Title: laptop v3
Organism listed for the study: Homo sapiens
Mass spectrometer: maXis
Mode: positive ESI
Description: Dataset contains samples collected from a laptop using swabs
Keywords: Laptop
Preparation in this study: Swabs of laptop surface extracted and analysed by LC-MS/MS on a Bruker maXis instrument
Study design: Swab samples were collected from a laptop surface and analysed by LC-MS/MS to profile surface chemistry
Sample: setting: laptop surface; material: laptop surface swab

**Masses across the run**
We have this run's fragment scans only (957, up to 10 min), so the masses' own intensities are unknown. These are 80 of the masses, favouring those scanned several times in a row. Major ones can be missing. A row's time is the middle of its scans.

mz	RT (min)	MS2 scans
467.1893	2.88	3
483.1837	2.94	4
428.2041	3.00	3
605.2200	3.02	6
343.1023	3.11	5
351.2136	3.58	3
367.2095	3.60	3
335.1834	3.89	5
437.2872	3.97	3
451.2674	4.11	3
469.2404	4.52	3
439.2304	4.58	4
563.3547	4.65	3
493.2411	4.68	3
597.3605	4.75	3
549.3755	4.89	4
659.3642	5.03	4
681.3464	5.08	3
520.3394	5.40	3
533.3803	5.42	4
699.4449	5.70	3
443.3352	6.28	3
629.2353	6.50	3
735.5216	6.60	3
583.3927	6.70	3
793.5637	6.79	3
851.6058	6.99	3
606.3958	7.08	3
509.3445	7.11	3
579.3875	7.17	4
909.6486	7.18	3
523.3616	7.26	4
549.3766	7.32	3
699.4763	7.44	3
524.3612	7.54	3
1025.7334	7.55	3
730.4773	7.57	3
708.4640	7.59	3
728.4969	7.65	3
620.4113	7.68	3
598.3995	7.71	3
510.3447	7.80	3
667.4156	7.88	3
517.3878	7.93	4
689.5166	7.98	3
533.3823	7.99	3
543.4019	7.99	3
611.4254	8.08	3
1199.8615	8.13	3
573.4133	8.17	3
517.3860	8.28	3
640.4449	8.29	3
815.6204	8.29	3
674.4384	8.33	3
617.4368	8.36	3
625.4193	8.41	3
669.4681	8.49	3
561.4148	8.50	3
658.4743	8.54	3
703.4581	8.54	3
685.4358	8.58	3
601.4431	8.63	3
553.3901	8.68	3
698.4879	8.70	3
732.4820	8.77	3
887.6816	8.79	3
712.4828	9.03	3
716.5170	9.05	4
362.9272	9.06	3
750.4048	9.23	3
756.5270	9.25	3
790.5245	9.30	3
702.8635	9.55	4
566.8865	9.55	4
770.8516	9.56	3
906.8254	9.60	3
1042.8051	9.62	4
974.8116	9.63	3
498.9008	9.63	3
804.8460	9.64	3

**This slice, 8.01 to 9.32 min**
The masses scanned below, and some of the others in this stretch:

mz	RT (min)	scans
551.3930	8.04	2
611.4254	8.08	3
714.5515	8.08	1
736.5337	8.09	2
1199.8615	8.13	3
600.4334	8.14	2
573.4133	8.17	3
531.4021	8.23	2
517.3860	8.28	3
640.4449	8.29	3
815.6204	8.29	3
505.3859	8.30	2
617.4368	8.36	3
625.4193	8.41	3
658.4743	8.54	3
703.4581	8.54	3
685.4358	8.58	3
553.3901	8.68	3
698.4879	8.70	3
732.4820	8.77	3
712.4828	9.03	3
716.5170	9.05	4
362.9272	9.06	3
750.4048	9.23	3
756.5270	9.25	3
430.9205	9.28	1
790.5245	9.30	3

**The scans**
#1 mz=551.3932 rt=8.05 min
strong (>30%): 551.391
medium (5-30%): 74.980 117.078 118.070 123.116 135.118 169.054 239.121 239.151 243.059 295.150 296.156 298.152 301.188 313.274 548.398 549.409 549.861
Fragments with one fitting formula: 123.116 C9H15+. Formula: undetermined. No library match.

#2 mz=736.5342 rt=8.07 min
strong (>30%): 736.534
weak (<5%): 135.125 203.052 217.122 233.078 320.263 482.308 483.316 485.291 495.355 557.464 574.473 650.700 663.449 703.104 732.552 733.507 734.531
Ion formula C40H75NNaO9+; adduct and structure open. This ion alone may not settle the call.

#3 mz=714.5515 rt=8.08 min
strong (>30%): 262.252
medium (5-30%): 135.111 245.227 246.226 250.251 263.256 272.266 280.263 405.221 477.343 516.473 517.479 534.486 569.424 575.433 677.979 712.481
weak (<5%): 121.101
Probably HexCer 34:2;O3, C40H75NO9, as [M+H]+. (p = 0.75).
Assigned peaks: 534.486 C34H64NO3+; 517.479 C38H61+; 477.343 C25H49O8+; 280.263 C18H34NO+; 262.252 C18H32N+; 250.251 C17H32N+; 245.227 C18H29+; 121.101 C9H13+

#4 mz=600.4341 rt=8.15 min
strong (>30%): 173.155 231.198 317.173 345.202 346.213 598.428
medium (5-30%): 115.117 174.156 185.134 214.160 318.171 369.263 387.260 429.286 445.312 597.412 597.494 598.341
Fragments with one fitting formula: 173.155 C10H21O2+. Formula: undetermined. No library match.

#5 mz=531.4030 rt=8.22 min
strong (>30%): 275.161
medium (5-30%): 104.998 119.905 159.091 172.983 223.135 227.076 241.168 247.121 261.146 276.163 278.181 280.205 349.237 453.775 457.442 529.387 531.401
Ion formula C33H55O5+; adduct and structure open. A better scan would help confirm this. Much of the strong signal is not assigned to this ion.

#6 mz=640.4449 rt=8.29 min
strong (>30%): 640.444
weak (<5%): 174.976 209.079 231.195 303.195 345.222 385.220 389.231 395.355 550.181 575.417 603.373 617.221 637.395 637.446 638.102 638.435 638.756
Tentative composition C37H64NNaO4P+. A better scan would help confirm this.

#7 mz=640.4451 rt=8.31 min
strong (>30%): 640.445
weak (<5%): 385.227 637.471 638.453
Tentative composition C37H64NNaO4P+. A better scan would help confirm this.

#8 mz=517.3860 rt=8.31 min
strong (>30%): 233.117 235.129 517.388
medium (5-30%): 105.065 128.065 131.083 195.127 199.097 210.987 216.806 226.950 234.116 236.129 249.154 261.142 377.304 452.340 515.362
Likely formula C30H54O5 ([M+Na]+, ion C30H54NaO5+). A better scan would help confirm this. (p = 0.82).
Assigned peaks: 517.388 C30H54NaO5+ (precursor); 235.129 C12H20NaO3+; 233.117 C14H17O3+; 199.097 C10H15O4+

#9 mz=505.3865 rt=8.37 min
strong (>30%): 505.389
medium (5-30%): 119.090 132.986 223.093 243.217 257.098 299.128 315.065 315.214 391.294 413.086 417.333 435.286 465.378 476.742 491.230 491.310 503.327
Tentative composition C31H53O5+. A better scan would help confirm this.

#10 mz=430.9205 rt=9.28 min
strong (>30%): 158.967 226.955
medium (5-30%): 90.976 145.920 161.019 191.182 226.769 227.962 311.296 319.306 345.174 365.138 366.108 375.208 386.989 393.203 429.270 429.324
Reads as inorganic or metal-containing ion. (p = 0.80)

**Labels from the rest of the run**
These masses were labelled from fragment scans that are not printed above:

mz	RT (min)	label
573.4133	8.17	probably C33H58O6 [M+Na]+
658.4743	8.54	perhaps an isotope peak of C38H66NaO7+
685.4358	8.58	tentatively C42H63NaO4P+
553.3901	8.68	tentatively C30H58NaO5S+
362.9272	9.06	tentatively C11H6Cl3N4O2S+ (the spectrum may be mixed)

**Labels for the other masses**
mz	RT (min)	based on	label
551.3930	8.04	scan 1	unknown
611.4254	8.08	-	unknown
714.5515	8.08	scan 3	likely HexCer 34:2;O3, C40H75NO9 [M+H]+
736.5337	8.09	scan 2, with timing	probably [M+Na]+ of the molecule that gives 714.5515 (likely HexCer 34:2;O3)
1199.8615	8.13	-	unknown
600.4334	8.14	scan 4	unknown
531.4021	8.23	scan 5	probably C33H55O5+ (the spectrum may be mixed)
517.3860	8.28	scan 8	probably C30H54O5 [M+Na]+
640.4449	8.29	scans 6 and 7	tentatively C37H64NNaO4P+
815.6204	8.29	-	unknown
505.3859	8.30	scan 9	tentatively C31H53O5+
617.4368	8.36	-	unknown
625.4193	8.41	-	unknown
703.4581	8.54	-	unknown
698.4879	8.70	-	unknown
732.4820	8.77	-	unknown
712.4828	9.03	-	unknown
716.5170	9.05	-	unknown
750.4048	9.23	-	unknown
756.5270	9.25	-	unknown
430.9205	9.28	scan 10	probably an inorganic or metal-containing ion
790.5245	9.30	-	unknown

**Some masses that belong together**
- At 8.08 min, 2 masses probably come from one molecule, likely HexCer 34:2;O3 (C40H75NO9): 714.5515 [M+H]+ and 736.5337 [M+Na]+.